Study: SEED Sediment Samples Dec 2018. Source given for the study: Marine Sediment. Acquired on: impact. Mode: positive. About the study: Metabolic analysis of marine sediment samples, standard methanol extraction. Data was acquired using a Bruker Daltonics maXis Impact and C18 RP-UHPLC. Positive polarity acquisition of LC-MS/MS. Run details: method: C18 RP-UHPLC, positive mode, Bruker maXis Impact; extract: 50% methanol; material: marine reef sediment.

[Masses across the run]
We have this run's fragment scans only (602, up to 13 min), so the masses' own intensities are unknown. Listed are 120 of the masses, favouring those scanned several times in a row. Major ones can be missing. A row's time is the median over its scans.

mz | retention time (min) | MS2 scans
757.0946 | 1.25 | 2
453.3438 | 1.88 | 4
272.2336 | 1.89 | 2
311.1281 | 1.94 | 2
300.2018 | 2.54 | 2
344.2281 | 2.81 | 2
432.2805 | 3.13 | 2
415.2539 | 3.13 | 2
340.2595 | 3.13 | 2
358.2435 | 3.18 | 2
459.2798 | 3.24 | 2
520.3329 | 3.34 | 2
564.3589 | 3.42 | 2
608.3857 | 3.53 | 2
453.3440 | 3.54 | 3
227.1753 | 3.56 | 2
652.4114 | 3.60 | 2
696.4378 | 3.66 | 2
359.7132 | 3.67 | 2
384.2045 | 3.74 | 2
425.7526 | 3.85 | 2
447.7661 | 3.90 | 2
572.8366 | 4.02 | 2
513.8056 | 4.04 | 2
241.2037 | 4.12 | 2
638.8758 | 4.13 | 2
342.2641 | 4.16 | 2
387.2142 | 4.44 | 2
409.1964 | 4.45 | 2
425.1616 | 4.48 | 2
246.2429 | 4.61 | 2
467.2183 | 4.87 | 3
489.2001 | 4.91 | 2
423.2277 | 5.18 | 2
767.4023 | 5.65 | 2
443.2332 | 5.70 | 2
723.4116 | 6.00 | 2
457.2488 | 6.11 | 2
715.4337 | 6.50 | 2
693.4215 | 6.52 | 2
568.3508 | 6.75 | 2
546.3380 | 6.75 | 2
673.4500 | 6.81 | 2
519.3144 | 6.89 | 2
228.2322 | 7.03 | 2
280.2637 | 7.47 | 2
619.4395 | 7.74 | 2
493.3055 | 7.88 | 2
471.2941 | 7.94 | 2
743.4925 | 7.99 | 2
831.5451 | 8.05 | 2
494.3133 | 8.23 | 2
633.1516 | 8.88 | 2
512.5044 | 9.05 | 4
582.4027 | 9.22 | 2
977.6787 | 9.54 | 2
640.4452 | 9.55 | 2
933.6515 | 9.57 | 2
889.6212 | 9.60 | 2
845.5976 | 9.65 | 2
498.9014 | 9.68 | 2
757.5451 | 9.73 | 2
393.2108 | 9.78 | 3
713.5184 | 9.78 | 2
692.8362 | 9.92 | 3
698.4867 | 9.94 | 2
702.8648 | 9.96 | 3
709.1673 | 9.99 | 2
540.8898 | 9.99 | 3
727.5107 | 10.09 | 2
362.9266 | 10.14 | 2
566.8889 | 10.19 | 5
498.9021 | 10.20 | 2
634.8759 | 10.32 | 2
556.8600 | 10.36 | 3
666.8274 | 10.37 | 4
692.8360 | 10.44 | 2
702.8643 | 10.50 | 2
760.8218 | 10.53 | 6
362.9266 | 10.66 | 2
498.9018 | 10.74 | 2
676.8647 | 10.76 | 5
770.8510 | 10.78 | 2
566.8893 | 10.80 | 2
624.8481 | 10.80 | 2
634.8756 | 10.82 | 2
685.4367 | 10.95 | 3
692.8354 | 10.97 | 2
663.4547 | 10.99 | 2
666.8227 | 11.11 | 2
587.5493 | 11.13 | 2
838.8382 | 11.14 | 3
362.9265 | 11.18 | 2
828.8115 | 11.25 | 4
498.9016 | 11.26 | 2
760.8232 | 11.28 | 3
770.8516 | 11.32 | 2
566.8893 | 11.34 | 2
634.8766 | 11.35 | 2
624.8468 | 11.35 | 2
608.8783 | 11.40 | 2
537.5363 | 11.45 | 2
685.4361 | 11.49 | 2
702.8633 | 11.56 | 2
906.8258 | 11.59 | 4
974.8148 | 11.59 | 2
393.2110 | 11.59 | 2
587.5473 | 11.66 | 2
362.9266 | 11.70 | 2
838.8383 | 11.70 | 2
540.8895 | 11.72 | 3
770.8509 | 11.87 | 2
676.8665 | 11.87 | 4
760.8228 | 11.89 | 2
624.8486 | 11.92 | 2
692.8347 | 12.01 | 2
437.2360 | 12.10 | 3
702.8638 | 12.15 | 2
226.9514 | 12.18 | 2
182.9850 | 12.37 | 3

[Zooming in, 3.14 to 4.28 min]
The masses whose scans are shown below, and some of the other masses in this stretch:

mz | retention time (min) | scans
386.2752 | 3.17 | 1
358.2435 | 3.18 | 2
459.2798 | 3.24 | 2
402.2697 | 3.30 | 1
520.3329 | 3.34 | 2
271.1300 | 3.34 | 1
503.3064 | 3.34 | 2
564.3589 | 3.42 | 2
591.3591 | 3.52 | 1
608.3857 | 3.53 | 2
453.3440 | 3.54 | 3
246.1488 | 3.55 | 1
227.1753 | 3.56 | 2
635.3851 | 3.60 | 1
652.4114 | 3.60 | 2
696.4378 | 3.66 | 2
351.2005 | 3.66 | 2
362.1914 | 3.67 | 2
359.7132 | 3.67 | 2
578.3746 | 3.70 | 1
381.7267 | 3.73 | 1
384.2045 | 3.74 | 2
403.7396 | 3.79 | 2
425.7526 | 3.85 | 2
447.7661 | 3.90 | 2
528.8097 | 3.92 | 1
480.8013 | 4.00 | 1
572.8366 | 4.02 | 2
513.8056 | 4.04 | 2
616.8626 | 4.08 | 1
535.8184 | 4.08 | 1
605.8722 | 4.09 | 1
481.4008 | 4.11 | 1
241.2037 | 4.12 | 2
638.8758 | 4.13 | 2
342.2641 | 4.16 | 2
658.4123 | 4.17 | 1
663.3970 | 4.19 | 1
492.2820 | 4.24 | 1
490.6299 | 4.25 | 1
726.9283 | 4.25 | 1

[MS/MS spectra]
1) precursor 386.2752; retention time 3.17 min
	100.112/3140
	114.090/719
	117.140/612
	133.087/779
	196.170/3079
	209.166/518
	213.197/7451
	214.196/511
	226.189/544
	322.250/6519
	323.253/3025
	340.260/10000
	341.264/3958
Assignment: By mass alone: 133.087 C6H13O3+, 100.112 C6H14N+.

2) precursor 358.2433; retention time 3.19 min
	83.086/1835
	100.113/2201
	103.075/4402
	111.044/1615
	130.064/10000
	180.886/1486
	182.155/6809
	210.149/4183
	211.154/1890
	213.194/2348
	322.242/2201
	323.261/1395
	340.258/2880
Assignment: Best ion formula, uncertain: C15H36NO8+.
Peaks:
- m/z 83.086 C6H11+
- m/z 103.075 C5H11O2+
- m/z 111.044 C6H7O2+
- m/z 182.155 C11H20NO+
- m/z 210.149 C12H20NO2+

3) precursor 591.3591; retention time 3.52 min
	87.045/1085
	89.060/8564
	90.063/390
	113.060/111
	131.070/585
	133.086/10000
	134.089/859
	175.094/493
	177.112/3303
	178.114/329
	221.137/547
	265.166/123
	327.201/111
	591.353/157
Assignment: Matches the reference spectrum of HO-PEG13-OH. Formula C26H54O14, ion [M+H]+, structure OCCOCCOCCOCCOCCOCCOCCOCCOCCOCCOCCOCCOCCO. No standard was run, so an isomer is possible.
Peaks:
- m/z 87.045 C4H7O2+
- m/z 89.060 C4H9O2+ from *CCOCCO
- m/z 131.070 C6H11O3+
- m/z 133.086 C6H13O3+ from *CCOCCOCCO
- m/z 177.112 C8H17O4+ from *CCOCCOCCOCCO
- m/z 591.353 C26H55O14+ precursor

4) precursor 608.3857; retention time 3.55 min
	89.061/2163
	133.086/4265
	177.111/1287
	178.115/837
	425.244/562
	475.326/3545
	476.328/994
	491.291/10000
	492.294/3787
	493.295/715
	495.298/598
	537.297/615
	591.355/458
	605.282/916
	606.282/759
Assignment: Comes out with scan 3, and together they fit one molecule, C26H54O14, as [M+H]+ there and [M+NH4]+ here. So this ion is probably C26H58NO14+.
Peaks:
- m/z 89.061 C4H9O2+
- m/z 133.086 C6H13O3+
- m/z 475.326 C25H47O8+

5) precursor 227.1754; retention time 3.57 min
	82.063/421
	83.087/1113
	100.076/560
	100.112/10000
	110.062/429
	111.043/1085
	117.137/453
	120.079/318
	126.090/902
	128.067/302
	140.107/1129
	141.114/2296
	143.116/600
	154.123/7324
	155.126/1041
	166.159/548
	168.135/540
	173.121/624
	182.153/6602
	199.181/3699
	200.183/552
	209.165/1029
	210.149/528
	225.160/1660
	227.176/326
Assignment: Tentatively 1,8-diazacyclotetradecane-2,7-dione, O=C1CCCCC(=O)NCCCCCCN1 (C12H22N2O2, [M+H]+).
Peaks:
- m/z 100.076 C5H10NO+
- m/z 100.112 C6H14N+
- m/z 111.043 C6H7O2+
- m/z 140.107 C8H14NO+
- m/z 154.123 C9H16NO+
- m/z 166.159 C11H20N+
- m/z 182.153 C11H20NO+
- m/z 199.181 C11H23N2O+
- m/z 209.165 C12H21N2O+
- m/z 210.149 C12H20NO2+
- m/z 227.176 C12H23N2O2+ precursor
Chance of each structure for C12H22N2O2 [M+H]+:
- 58% 1,8-diazacyclotetradecane-2,7-dione, O=C1CCCCC(=O)NCCCCCCN1
- 42% other

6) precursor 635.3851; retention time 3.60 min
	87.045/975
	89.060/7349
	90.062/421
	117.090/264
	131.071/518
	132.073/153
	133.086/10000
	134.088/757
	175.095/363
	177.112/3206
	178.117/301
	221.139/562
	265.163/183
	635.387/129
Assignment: Likely HO-PEG14-OH, OCCOCCOCCOCCOCCOCCOCCOCCOCCOCCOCCOCCOCCOCCO (C28H58O15, [M+H]+).
Peaks:
- m/z 87.045 C4H7O2+
- m/z 89.060 C4H9O2+ from *CCOCCO
- m/z 131.071 C6H11O3+
- m/z 133.086 C6H13O3+ from *CCOCCOCCO
- m/z 177.112 C8H17O4+ from *CCOCCOCCOCCO
- m/z 635.387 C28H59O15+ precursor
Chance of each structure for C28H58O15 [M+H]+:
- 82% HO-PEG14-OH, OCCOCCOCCOCCOCCOCCOCCOCCOCCOCCOCCOCCOCCOCCO
- 18% other

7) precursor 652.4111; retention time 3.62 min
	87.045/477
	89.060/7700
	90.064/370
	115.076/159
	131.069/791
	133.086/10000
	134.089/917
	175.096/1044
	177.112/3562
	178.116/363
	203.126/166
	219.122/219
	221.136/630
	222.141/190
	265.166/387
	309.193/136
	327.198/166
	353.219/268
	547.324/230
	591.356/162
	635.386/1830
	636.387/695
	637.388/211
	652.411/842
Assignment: Comes out with scan 6, and the two masses fit one molecule, C28H58O15, as [M+H]+ there and [M+NH4]+ here. Likely HO-PEG14-OH, OCCOCCOCCOCCOCCOCCOCCOCCOCCOCCOCCOCCOCCOCCO (C28H58O15, [M+NH4]+).
Peaks:
- m/z 87.045 C4H7O2+
- m/z 89.060 C4H9O2+ from *CCOCCO
- m/z 133.086 C6H13O3+ from *CCOCCOCCO
- m/z 175.096 C8H15O4+
- m/z 177.112 C8H17O4+ from *CCOCCOCCOCCO
- m/z 635.386 C28H59O15+
- m/z 652.411 C28H62NO15+ precursor
Chance of each structure for C28H58O15 [M+NH4]+:
- 86% HO-PEG14-OH, OCCOCCOCCOCCOCCOCCOCCOCCOCCOCCOCCOCCOCCOCCO
- 14% other

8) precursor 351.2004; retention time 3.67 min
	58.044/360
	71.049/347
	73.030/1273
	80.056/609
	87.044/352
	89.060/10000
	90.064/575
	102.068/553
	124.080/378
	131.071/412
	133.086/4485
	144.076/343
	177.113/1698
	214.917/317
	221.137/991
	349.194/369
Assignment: By mass alone: 133.086 C6H13O3+, 89.060 C4H9O2+. Commonly read as 133.086 (polyethylene glycol unit), 89.060 (polyethylene glycol unit), though other structures fit. Ranked ion formulas (unconfirmed): C16H31O8+ 0.15.

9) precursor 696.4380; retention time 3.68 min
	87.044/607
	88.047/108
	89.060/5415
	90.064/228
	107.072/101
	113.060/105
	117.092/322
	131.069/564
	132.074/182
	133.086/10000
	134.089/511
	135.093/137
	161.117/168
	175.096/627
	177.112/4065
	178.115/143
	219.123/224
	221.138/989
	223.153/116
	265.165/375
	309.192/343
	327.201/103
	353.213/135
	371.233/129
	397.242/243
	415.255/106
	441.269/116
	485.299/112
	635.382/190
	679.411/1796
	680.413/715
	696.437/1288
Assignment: Likely HO-PEG15-OH, OCCOCCOCCOCCOCCOCCOCCOCCOCCOCCOCCOCCOCCOCCOCCO (C30H62O16, [M+NH4]+).
Peaks:
- m/z 87.044 C4H7O2+
- m/z 89.060 C4H9O2+ from *CCOCCO
- m/z 133.086 C6H13O3+ from *CCOCCOCCO
- m/z 175.096 C8H15O4+
- m/z 177.112 C8H17O4+ from *CCOCCOCCOCCO
- m/z 221.138 C10H21O5+ from *CCOCCOCCOCCOCCO
- m/z 679.411 C30H63O16+
- m/z 696.437 C30H66NO16+ precursor
Chance of each structure for C30H62O16 [M+NH4]+:
- 75% HO-PEG15-OH, OCCOCCOCCOCCOCCOCCOCCOCCOCCOCCOCCOCCOCCOCCOCCO
- 25% other

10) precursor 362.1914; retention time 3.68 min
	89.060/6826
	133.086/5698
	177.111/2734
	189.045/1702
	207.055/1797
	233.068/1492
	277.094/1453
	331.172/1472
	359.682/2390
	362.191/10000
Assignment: By mass alone: 133.086 C6H13O3+, 89.060 C4H9O2+. Commonly read as 133.086 (polyethylene glycol unit), 89.060 (polyethylene glycol unit), though other structures fit.

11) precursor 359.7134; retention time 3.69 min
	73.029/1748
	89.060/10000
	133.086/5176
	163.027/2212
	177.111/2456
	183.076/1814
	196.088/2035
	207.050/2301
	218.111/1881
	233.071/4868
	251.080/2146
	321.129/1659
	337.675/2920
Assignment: By mass alone: 133.086 C6H13O3+, 89.060 C4H9O2+, 73.029 C3H5O2+. Commonly read as 133.086 (polyethylene glycol unit), 89.060 (polyethylene glycol unit), though other structures fit.

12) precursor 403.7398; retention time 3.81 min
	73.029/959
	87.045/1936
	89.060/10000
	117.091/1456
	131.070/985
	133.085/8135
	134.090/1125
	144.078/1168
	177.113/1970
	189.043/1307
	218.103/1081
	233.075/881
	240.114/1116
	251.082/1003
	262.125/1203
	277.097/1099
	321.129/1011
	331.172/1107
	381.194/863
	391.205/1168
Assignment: By mass alone: 131.070 C6H11O3+, 117.091 C6H13O2+, 89.060 C4H9O2+. Commonly read as 89.060 (polyethylene glycol unit), though other structures fit.

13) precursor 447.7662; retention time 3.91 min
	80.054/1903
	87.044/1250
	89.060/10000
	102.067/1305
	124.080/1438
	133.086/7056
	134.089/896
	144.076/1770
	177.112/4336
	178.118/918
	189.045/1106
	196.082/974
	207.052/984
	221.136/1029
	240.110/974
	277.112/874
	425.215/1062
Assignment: By mass alone: 144.076 C5H10N3O2+, 133.086 C6H13O3+, 87.044 C4H7O2+. Commonly read as 133.086 (polyethylene glycol unit), though other structures fit.

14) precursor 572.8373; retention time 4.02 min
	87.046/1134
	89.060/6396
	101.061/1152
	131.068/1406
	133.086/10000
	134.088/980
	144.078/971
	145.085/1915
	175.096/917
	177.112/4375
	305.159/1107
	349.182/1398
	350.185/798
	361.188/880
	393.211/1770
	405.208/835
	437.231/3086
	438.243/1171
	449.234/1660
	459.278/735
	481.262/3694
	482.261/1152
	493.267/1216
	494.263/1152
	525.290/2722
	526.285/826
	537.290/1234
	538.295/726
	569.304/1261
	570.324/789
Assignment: By mass alone: 133.086 C6H13O3+, 89.060 C4H9O2+. Commonly read as 133.086 (polyethylene glycol unit), 89.060 (polyethylene glycol unit), though other structures fit.

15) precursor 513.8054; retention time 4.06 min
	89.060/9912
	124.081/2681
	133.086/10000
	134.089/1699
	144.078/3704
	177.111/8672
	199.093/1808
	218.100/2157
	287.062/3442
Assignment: By mass alone: 133.086 C6H13O3+, 89.060 C4H9O2+. Commonly read as 133.086 (polyethylene glycol unit), 89.060 (polyethylene glycol unit), though other structures fit.

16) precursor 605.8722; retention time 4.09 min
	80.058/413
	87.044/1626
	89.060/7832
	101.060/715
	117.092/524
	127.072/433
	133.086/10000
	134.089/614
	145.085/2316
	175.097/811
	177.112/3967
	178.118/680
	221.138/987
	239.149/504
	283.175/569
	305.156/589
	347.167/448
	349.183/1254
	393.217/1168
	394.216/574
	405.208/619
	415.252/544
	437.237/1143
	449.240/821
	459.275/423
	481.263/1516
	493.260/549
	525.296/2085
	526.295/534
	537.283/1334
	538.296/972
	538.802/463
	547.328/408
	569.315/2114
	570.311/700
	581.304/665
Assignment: By mass alone: 133.086 C6H13O3+, 101.060 C5H9O2+, 87.044 C4H7O2+. Commonly read as 133.086 (polyethylene glycol unit), though other structures fit.

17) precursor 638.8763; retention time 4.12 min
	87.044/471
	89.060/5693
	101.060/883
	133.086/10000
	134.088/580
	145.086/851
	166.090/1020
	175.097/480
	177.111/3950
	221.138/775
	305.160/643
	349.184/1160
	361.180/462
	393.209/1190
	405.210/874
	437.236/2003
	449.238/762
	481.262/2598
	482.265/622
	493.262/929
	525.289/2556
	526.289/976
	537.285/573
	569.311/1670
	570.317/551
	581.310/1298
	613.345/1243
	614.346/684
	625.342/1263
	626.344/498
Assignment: By mass alone: 145.086 C7H13O3+, 101.060 C5H9O2+, 89.060 C4H9O2+. Commonly read as 89.060 (polyethylene glycol unit), though other structures fit.

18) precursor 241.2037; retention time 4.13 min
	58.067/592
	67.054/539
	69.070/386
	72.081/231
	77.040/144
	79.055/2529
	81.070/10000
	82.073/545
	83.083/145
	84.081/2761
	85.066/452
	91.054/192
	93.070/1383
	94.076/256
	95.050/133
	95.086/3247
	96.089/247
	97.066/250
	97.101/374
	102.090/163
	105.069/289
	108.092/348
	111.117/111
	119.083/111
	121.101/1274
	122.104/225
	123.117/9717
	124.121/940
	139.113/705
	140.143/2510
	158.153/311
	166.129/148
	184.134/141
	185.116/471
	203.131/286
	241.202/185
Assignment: By mass alone: 84.081 C5H10N+. Commonly read as 84.081 (lysine or pipecolate immonium), though other structures fit.

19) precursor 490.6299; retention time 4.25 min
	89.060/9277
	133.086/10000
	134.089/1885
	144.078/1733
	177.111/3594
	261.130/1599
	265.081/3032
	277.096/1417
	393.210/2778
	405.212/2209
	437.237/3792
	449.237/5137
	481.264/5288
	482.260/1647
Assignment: By mass alone: 133.086 C6H13O3+, 89.060 C4H9O2+. Commonly read as 133.086 (polyethylene glycol unit), 89.060 (polyethylene glycol unit), though other structures fit.

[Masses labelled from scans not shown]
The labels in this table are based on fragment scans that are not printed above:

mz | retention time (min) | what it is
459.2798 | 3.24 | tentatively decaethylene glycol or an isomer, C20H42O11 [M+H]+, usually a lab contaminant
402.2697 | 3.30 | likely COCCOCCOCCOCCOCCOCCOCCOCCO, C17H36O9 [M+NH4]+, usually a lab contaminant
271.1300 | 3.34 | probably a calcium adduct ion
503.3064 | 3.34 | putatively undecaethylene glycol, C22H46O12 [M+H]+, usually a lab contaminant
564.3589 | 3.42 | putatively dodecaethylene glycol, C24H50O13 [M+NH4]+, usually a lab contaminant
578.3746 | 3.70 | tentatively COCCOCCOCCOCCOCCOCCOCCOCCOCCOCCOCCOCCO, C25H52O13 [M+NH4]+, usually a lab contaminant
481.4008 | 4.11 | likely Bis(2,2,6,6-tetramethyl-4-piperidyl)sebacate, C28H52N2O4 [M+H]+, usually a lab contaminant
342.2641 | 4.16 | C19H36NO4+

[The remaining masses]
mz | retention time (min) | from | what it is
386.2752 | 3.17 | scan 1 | unknown
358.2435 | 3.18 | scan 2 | tentatively C15H36NO8+, in a PEG-type series, so probably a contaminant
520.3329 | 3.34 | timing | probably [M+NH4]+ of the molecule that gives 503.3064 (putatively undecaethylene glycol), usually a lab contaminant
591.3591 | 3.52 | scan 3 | putatively HO-PEG13-OH, C26H54O14 [M+H]+, usually a lab contaminant
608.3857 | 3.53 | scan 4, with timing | probably [M+NH4]+ of the molecule that gives 591.3591 (putatively HO-PEG13-OH), usually a lab contaminant
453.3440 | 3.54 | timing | probably [2M+H]+ of the molecule that gives 227.1753 (tentatively 1,8-diazacyclotetradecane-2,7-dione), usually a lab contaminant
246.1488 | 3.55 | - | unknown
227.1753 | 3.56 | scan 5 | tentatively 1,8-diazacyclotetradecane-2,7-dione, C12H22N2O2 [M+H]+, usually a lab contaminant
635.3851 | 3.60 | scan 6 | likely HO-PEG14-OH, C28H58O15 [M+H]+, usually a lab contaminant
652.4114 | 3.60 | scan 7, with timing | probably [M+NH4]+ of the molecule that gives 635.3851 (likely HO-PEG14-OH), usually a lab contaminant
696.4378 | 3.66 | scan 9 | likely HO-PEG15-OH, C30H62O16 [M+NH4]+, usually a lab contaminant
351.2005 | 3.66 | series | probably an ethoxylated polymer, one of a series with steps of C2H4O
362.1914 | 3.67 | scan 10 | unknown
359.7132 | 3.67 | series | probably an ethoxylated polymer, one of a series with steps of C2H4O
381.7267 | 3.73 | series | probably an ethoxylated polymer, one of a series with steps of C2H4O
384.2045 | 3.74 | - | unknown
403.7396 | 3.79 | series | probably an ethoxylated polymer, one of a series with steps of C2H4O
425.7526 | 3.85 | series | probably an ethoxylated polymer, one of a series with steps of C2H4O
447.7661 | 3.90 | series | probably an ethoxylated polymer, one of a series with steps of C2H4O
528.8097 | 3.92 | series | probably an ethoxylated polymer, one of a series with steps of C2H4O
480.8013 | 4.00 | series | probably an ethoxylated polymer, one of a series with steps of C2H4O
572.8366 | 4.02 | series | probably an ethoxylated polymer, one of a series with steps of C2H4O
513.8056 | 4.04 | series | probably an ethoxylated polymer, one of a series with steps of C2H4O
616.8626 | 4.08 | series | probably an ethoxylated polymer, one of a series with steps of C2H4O
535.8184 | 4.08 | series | probably an ethoxylated polymer, one of a series with steps of C2H4O
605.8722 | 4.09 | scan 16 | unknown
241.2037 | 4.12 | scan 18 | unknown
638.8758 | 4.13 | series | probably an ethoxylated polymer, one of a series with steps of C2H4O
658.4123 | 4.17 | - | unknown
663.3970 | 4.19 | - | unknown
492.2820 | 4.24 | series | probably an ethoxylated polymer, one of a series with steps of C2H4O
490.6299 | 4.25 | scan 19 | unknown
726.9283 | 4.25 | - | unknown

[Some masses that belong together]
- At 3.34 min, 2 masses probably come from one molecule, putatively undecaethylene glycol (C22H46O12), usually a lab contaminant: 503.3064 [M+H]+ and 520.3329 [M+NH4]+.
- At 3.52 min, 2 masses probably come from one molecule, putatively HO-PEG13-OH (C26H54O14), usually a lab contaminant: 591.3591 [M+H]+ and 608.3857 [M+NH4]+.
- At 3.56 min, 2 masses probably come from one molecule, tentatively 1,8-diazacyclotetradecane-2,7-dione (C12H22N2O2), usually a lab contaminant: 227.1753 [M+H]+ and 453.3440 [2M+H]+.
- At 3.60 min, 2 masses probably come from one molecule, likely HO-PEG14-OH (C28H58O15), usually a lab contaminant: 635.3851 [M+H]+ and 652.4114 [M+NH4]+.